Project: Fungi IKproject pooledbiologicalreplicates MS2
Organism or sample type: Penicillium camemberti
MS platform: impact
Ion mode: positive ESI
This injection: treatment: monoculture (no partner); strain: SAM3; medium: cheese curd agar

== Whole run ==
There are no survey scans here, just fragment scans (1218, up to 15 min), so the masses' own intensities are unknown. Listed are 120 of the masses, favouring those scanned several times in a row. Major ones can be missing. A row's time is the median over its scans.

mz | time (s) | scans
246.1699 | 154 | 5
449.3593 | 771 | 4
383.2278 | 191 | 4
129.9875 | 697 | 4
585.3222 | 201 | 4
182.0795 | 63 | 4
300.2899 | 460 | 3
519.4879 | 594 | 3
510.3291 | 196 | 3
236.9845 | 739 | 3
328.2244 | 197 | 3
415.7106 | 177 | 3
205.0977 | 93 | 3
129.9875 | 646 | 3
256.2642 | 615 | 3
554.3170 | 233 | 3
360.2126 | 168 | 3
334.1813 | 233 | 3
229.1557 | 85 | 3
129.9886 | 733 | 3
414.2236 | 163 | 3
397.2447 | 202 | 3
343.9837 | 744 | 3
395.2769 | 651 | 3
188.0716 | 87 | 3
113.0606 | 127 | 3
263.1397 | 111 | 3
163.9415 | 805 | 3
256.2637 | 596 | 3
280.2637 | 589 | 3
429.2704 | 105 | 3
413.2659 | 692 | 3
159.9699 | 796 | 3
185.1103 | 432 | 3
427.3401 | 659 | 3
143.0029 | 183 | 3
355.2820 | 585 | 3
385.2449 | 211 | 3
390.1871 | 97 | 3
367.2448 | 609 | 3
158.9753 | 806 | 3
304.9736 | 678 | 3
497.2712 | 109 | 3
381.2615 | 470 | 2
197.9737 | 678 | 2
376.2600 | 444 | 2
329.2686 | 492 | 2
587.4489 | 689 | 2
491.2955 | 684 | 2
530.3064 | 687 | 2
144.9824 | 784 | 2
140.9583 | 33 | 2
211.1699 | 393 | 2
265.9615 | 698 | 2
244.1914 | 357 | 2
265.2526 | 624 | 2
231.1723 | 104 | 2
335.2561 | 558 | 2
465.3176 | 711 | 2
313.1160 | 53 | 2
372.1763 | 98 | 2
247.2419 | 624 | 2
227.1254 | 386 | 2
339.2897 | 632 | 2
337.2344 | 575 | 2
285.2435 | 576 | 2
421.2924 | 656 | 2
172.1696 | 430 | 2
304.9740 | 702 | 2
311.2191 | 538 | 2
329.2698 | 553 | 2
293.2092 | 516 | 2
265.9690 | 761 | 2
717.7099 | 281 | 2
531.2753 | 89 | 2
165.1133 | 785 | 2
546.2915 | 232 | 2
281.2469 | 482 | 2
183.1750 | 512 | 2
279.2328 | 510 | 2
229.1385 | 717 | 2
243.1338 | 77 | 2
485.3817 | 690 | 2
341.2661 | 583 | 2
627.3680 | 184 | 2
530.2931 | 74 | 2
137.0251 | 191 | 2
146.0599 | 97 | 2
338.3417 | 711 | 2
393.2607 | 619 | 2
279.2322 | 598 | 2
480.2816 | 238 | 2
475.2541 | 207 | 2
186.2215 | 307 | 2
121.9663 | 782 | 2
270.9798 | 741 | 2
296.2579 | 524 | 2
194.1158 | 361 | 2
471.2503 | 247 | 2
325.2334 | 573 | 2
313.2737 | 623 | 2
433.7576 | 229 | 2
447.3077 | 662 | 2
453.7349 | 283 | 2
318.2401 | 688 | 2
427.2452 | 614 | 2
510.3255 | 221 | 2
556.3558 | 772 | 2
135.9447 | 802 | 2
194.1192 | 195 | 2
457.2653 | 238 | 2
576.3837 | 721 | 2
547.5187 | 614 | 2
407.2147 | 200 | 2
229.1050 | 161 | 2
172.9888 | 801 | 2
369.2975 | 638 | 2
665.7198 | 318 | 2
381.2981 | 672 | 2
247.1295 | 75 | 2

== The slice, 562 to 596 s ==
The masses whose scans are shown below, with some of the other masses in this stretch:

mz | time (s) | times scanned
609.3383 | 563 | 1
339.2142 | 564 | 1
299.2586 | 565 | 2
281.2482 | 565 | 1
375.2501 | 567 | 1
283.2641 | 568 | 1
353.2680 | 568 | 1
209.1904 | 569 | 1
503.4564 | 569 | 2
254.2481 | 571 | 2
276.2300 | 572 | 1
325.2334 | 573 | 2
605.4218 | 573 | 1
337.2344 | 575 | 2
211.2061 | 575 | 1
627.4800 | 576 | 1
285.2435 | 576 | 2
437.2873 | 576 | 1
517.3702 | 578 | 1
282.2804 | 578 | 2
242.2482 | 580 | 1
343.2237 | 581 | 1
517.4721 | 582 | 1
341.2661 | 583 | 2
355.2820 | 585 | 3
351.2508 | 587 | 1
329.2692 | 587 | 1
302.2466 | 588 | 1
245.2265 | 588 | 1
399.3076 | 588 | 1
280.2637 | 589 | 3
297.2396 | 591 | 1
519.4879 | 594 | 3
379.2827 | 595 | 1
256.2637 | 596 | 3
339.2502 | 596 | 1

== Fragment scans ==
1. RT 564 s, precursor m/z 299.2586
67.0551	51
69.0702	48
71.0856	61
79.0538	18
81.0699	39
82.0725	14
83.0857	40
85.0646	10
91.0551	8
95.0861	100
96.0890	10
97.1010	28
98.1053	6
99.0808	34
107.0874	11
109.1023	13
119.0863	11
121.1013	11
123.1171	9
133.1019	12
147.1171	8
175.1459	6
Likely formula C18H34O3 ([M+H]+, ion C18H35O3+). Estimated probability 0.72.
Peak formulas, by exact mass:
67.0551 = C5H7+
69.0702 = C5H9+
71.0856 = C5H11+
79.0538 = C6H7+
81.0699 = C6H9+
83.0857 = C6H11+
85.0646 = C5H9O+
91.0551 = C7H7+
95.0861 = C7H11+
97.1010 = C7H13+
99.0808 = C6H11O+
109.1023 = C8H13+
119.0863 = C9H11+
121.1013 = C9H13+
123.1171 = C9H15+
133.1019 = C10H13+
147.1171 = C11H15+
Structure candidates for C18H34O3 [M+H]+, most likely first:
13-oxo-octadecanoic acid, CCCCCC(=O)CCCCCCCCCCCC(=O)O 0.05
FA 18:1+1O, CCCCCCCCC1OC1CCCCCCCC(=O)O 0.03
none of these 0.92

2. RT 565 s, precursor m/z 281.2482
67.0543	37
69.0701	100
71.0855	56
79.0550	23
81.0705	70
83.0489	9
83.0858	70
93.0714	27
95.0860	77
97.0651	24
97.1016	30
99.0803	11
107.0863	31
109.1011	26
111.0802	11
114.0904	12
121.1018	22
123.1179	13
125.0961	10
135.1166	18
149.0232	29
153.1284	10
Elutes with scan 1, and the two masses fit one molecule, C18H34O3, as [M+H]+ there and [M+H-H2O]+ here. That would make the ion C18H33O2+.
Peak formulas, by exact mass:
67.0543 = C5H7+
69.0701 = C5H9+
71.0855 = C5H11+
79.0550 = C6H7+
81.0705 = C6H9+
83.0489 = C5H7O+
83.0858 = C6H11+
95.0860 = C7H11+
97.0651 = C6H9O+
97.1016 = C7H13+
99.0803 = C6H11O+
107.0863 = C8H11+
109.1011 = C8H13+
111.0802 = C7H11O+
121.1018 = C9H13+
123.1179 = C9H15+
125.0961 = C8H13O+
135.1166 = C10H15+
153.1284 = C10H17O+

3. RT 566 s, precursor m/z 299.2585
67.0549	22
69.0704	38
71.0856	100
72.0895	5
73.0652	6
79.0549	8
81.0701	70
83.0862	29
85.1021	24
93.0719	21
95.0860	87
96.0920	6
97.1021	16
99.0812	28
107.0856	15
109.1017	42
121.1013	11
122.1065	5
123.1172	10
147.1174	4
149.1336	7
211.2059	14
Tentatively the lipid MG 15:0 (C18H36O4, [M+H-H2O]+). Estimated probability 0.54.
Peak formulas, by exact mass:
67.0549 = C5H7+
69.0704 = C5H9+
71.0856 = C5H11+
73.0652 = C4H9O+
79.0549 = C6H7+
81.0701 = C6H9+
83.0862 = C6H11+
85.1021 = C6H13+
95.0860 = C7H11+
97.1021 = C7H13+
99.0812 = C6H11O+
107.0856 = C8H11+
109.1017 = C8H13+
121.1013 = C9H13+
123.1172 = C9H15+
147.1174 = C11H15+
149.1336 = C11H17+
211.2059 = C14H27O+ (loss of C4H8O2)

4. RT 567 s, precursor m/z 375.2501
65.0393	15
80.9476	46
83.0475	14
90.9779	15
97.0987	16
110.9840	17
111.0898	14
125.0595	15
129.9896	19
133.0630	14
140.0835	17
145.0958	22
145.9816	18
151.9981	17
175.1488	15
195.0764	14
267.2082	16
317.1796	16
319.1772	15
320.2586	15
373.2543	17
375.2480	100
Low-mass fragments fit 65.0393 C5H5+.

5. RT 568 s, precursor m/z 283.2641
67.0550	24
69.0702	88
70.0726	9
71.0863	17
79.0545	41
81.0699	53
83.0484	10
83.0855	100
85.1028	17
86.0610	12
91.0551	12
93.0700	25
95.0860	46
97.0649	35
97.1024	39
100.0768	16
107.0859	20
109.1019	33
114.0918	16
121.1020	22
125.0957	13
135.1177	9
The ion is C18H35O2+. Estimated probability 1.00.
Peak formulas, by exact mass:
67.0550 = C5H7+
69.0702 = C5H9+
71.0863 = C5H11+
79.0545 = C6H7+
81.0699 = C6H9+
83.0484 = C5H7O+
83.0855 = C6H11+
91.0551 = C7H7+
93.0700 = C7H9+
95.0860 = C7H11+
97.0649 = C6H9O+
97.1024 = C7H13+
107.0859 = C8H11+
109.1019 = C8H13+
121.1020 = C9H13+
125.0957 = C8H13O+
135.1177 = C10H15+

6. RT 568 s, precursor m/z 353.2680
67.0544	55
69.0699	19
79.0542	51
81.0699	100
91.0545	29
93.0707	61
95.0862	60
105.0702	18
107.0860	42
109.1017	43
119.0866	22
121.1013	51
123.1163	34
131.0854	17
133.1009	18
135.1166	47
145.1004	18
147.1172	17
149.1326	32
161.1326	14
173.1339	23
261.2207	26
Tentatively the lipid MG 18:3 (C21H36O4, [M+H]+). Estimated probability 0.57.
Peak formulas, by exact mass:
67.0544 = C5H7+
69.0699 = C5H9+
79.0542 = C6H7+
81.0699 = C6H9+
91.0545 = C7H7+
93.0707 = C7H9+
95.0862 = C7H11+
105.0702 = C8H9+
107.0860 = C8H11+
109.1017 = C8H13+
119.0866 = C9H11+
121.1013 = C9H13+
123.1163 = C9H15+
131.0854 = C10H11+
133.1009 = C10H13+
135.1166 = C10H15+
147.1172 = C11H15+
149.1326 = C11H17+
161.1326 = C12H17+
173.1339 = C13H17+
261.2207 = C18H29O+ (loss of C3H8O3)

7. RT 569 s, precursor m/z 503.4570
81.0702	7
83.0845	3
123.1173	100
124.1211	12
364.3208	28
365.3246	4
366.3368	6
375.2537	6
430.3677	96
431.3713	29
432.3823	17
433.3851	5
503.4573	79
Tentative formulas, best first: C32H59N2O2+ 0.65. Top candidate: [M+H]+ of C32H58N2O2. If C32H59N2O2+: fragments: 432.3823 C28H50NO2+, 430.3677 C28H48NO2+, 366.3368 C23H44NO2+, 364.3208 C23H42NO2+, 123.1173 C9H15+, 81.0702 C6H9+.

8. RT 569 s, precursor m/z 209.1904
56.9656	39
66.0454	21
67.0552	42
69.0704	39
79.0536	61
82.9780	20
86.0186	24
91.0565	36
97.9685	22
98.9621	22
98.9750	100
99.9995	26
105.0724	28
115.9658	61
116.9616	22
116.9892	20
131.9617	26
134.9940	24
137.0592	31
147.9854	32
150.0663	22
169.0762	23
Best ion formula, uncertain: C14H25O+. Some main peaks are unassigned, so the spectrum may be mixed.

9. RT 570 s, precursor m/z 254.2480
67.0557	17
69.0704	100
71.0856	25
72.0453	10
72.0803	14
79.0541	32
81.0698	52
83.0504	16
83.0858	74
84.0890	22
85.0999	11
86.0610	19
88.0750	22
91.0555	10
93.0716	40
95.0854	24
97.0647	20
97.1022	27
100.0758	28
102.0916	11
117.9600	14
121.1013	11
The ion is C16H32NO+. Estimated probability 1.00.
Peak formulas, by exact mass:
69.0704 = C5H9+
71.0856 = C5H11+
72.0453 = C3H6NO+
72.0803 = C4H10N+
79.0541 = C6H7+
81.0698 = C6H9+
83.0504 = C5H7O+
83.0858 = C6H11+
86.0610 = C4H8NO+
88.0750 = C4H10NO+
91.0555 = C7H7+
95.0854 = C7H11+
97.0647 = C6H9O+
97.1022 = C7H13+
100.0758 = C5H10NO+
102.0916 = C5H12NO+
121.1013 = C9H13+

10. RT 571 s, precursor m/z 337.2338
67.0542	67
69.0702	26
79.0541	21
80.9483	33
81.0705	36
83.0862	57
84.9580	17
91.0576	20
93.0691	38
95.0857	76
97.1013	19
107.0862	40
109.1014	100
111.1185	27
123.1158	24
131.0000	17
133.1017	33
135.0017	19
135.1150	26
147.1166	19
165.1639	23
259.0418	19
Low-mass fragments fit 165.1639 C12H21+, 133.1017 C10H13+, 109.1014 C8H13+, 107.0862 C8H11+, 97.1013 C7H13+, 95.0857 C7H11+, 83.0862 C6H11+, 81.0705 C6H9+, 79.0541 C6H7+, 69.0702 C5H9+, 67.0542 C5H7+.

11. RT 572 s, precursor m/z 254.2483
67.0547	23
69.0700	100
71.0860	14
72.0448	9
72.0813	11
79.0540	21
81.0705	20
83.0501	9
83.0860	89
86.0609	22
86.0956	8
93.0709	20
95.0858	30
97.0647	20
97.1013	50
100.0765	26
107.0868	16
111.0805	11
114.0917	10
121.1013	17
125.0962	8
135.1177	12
The ion is C16H32NO+. Estimated probability 1.00.
Peak formulas, by exact mass:
67.0547 = C5H7+
69.0700 = C5H9+
71.0860 = C5H11+
72.0448 = C3H6NO+
72.0813 = C4H10N+
79.0540 = C6H7+
81.0705 = C6H9+
83.0501 = C5H7O+
83.0860 = C6H11+
86.0609 = C4H8NO+
86.0956 = C5H12N+
93.0709 = C7H9+
95.0858 = C7H11+
97.0647 = C6H9O+
97.1013 = C7H13+
100.0765 = C5H10NO+
107.0868 = C8H11+
111.0805 = C7H11O+
114.0917 = C6H12NO+
121.1013 = C9H13+
125.0962 = C8H13O+
135.1177 = C10H15+

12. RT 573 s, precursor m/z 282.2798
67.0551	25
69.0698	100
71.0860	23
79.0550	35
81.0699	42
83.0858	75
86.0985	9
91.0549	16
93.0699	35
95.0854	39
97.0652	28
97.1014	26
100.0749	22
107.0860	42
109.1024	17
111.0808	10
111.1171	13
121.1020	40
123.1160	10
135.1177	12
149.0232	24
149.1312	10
The ion is C18H36NO+. Estimated probability 0.97.
Peak formulas, by exact mass:
67.0551 = C5H7+
69.0698 = C5H9+
71.0860 = C5H11+
79.0550 = C6H7+
81.0699 = C6H9+
83.0858 = C6H11+
91.0549 = C7H7+
93.0699 = C7H9+
95.0854 = C7H11+
97.0652 = C6H9O+
97.1014 = C7H13+
107.0860 = C8H11+
109.1024 = C8H13+
111.0808 = C7H11O+
111.1171 = C8H15+
121.1020 = C9H13+
135.1177 = C10H15+

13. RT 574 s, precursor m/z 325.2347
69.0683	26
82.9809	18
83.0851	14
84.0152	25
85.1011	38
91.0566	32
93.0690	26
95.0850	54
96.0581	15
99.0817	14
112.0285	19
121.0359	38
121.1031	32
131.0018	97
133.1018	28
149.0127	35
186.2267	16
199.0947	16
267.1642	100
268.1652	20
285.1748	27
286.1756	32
The ion is C17H34NaO4+. Another ion of the same compound would help confirm this. Some main peaks are unassigned, so the spectrum may be mixed.

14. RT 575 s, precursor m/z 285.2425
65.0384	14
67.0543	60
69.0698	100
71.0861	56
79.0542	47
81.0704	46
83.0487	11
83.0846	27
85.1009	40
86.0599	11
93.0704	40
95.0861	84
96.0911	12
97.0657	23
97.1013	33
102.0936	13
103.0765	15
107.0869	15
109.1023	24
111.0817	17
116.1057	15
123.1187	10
The ion is C17H33O3+. Estimated probability 1.00.
Peak formulas, by exact mass:
65.0384 = C5H5+
67.0543 = C5H7+
69.0698 = C5H9+
71.0861 = C5H11+
79.0542 = C6H7+
81.0704 = C6H9+
83.0487 = C5H7O+
85.1009 = C6H13+
93.0704 = C7H9+
95.0861 = C7H11+
97.0657 = C6H9O+
97.1013 = C7H13+
103.0765 = C5H11O2+
107.0869 = C8H11+
109.1023 = C8H13+
111.0817 = C7H11O+

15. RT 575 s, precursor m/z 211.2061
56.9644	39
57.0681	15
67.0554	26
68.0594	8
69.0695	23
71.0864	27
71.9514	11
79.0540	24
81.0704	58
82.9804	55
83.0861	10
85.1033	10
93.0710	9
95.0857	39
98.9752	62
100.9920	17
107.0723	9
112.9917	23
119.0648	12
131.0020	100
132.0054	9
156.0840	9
Best ion formula, uncertain: C14H27O+. The call may need more than this one scan. Some main peaks are unassigned, so the spectrum may be mixed.

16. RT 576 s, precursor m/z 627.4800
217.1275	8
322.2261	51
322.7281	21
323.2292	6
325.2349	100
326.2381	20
The ion is C34H68NaO8+. Estimated probability 0.99.
Peak formulas, by exact mass:
325.2349 = C17H34NaO4+

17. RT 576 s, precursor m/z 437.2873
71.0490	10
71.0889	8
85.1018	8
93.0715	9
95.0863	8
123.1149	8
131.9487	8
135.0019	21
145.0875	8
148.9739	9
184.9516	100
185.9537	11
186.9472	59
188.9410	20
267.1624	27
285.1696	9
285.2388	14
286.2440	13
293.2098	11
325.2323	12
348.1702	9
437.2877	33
Low-mass fragments fit 95.0863 C7H11+, 85.1018 C6H13+.

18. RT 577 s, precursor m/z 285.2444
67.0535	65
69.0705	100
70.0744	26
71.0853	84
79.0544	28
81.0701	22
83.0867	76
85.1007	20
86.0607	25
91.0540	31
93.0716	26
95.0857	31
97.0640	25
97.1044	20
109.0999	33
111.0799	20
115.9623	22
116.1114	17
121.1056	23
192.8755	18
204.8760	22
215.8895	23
Best ion formula, uncertain: C17H33O3+.

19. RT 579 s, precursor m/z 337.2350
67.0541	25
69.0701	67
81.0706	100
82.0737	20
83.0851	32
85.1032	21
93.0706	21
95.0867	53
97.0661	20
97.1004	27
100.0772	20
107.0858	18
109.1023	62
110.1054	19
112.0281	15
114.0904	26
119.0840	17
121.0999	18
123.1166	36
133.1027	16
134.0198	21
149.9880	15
Best ion formula, uncertain: C20H33O4+. The call may need more than this one scan. Estimated probability 0.65.
Peak formulas, by exact mass:
67.0541 = C5H7+
69.0701 = C5H9+
81.0706 = C6H9+
83.0851 = C6H11+
93.0706 = C7H9+
95.0867 = C7H11+
97.0661 = C6H9O+
97.1004 = C7H13+
107.0858 = C8H11+
109.1023 = C8H13+
123.1166 = C9H15+
133.1027 = C10H13+

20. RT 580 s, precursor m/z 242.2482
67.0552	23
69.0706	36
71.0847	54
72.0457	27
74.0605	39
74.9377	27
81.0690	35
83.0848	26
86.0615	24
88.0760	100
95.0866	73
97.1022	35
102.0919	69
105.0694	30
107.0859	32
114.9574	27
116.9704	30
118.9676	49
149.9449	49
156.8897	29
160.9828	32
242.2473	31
Likely formula C15H31NO ([M+H]+, ion C15H32NO+).

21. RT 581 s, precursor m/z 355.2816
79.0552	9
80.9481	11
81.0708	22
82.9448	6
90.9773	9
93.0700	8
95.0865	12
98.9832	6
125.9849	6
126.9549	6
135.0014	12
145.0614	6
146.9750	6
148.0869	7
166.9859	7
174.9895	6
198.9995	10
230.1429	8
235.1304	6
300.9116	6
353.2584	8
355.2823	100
Low-mass fragments fit 148.0869 C8H10N3+, 95.0865 C7H11+, 93.0700 C7H9+, 81.0708 C6H9+, 79.0552 C6H7+.

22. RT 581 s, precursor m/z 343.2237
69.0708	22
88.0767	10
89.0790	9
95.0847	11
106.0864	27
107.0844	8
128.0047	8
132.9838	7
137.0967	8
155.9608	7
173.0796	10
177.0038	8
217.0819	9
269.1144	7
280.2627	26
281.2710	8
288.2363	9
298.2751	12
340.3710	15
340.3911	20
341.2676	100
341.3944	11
Low-mass fragments fit 106.0864 C4H12NO2+, 88.0767 C4H10NO+, 69.0708 C5H9+.

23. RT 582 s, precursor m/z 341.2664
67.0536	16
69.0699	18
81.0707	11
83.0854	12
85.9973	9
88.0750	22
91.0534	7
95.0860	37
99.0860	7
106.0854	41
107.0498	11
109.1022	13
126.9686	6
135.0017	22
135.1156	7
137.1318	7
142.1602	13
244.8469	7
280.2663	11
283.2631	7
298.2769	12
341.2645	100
Low-mass fragments fit 142.1602 C9H20N+, 109.1022 C8H13+, 95.0860 C7H11+, 88.0750 C4H10NO+, 83.0854 C6H11+, 81.0707 C6H9+, 69.0699 C5H9+.

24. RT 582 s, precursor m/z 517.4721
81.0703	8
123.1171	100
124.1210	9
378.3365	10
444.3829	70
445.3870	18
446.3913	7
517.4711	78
Tentative formulas, best first: C33H61N2O2+ 0.89. Top candidate: [M+H]+ of C33H60N2O2. If C33H61N2O2+: fragment formulas: 444.3829 C29H50NO2+, 378.3365 C24H44NO2+, 123.1171 C9H15+, 81.0703 C6H9+.

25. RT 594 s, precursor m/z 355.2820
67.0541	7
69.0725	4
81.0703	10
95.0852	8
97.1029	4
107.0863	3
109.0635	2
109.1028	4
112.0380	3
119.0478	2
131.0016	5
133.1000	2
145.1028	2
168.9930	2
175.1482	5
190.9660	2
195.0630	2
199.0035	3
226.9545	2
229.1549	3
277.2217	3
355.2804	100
Low-mass fragments fit 107.0863 C8H11+, 95.0852 C7H11+, 81.0703 C6H9+, 67.0541 C5H7+.

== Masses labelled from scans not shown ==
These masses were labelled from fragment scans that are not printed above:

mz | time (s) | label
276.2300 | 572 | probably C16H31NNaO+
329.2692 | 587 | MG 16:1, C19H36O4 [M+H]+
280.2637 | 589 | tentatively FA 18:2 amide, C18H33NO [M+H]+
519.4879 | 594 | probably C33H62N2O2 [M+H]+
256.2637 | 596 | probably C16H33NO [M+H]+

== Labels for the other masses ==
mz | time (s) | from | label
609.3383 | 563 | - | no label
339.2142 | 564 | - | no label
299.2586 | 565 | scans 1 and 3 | tentatively MG 15:0, C18H36O4 [M+H-H2O]+
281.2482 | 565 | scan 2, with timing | probably [M+H-2H2O]+ of the molecule that gives 299.2586 (tentatively MG 15:0)
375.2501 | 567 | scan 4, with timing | probably [M+Na]+ of the molecule that gives 353.2680 (tentatively MG 18:3)
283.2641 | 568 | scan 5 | C18H35O2+
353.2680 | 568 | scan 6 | tentatively MG 18:3, C21H36O4 [M+H]+
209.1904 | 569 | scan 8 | tentatively C14H25O+ (the spectrum may be mixed)
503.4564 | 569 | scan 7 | no label
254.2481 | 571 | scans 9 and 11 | C16H32NO+
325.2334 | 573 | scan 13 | probably C17H34NaO4+ (the spectrum may be mixed)
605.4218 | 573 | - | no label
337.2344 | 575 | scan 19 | tentatively C20H33O4+
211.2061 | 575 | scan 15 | tentatively C14H27O+ (the spectrum may be mixed)
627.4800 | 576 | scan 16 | C34H68NaO8+
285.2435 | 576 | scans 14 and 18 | C17H33O3+
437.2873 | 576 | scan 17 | no label
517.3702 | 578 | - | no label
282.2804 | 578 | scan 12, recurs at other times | C18H36NO+ (perhaps background, or a peak's tail)
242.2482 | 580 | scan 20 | probably C15H31NO [M+H]+
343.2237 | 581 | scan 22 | no label
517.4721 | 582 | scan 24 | no label
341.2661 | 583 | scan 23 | no label
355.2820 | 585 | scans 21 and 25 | no label
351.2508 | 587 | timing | probably [M+Na]+ of the molecule that gives 329.2692 (MG 16:1)
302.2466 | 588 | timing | probably [M+Na]+ of the molecule that gives 280.2637 (tentatively FA 18:2 amide)
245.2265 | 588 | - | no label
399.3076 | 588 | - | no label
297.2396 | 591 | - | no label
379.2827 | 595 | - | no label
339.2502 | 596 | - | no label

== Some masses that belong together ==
- At 565 s, 2 masses probably come from one molecule, tentatively MG 15:0 (C18H36O4): 299.2586 [M+H-H2O]+ and 281.2482 [M+H-2H2O]+.
- At 568 s, 2 masses probably come from one molecule, tentatively MG 18:3 (C21H36O4): 353.2680 [M+H]+ and 375.2501 [M+Na]+.
- At 587 s, 2 masses probably come from one molecule, MG 16:1 (C19H36O4): 329.2692 [M+H]+ and 351.2508 [M+Na]+.
- At 589 s, 2 masses probably come from one molecule, tentatively FA 18:2 amide (C18H33NO): 280.2637 [M+H]+ and 302.2466 [M+Na]+.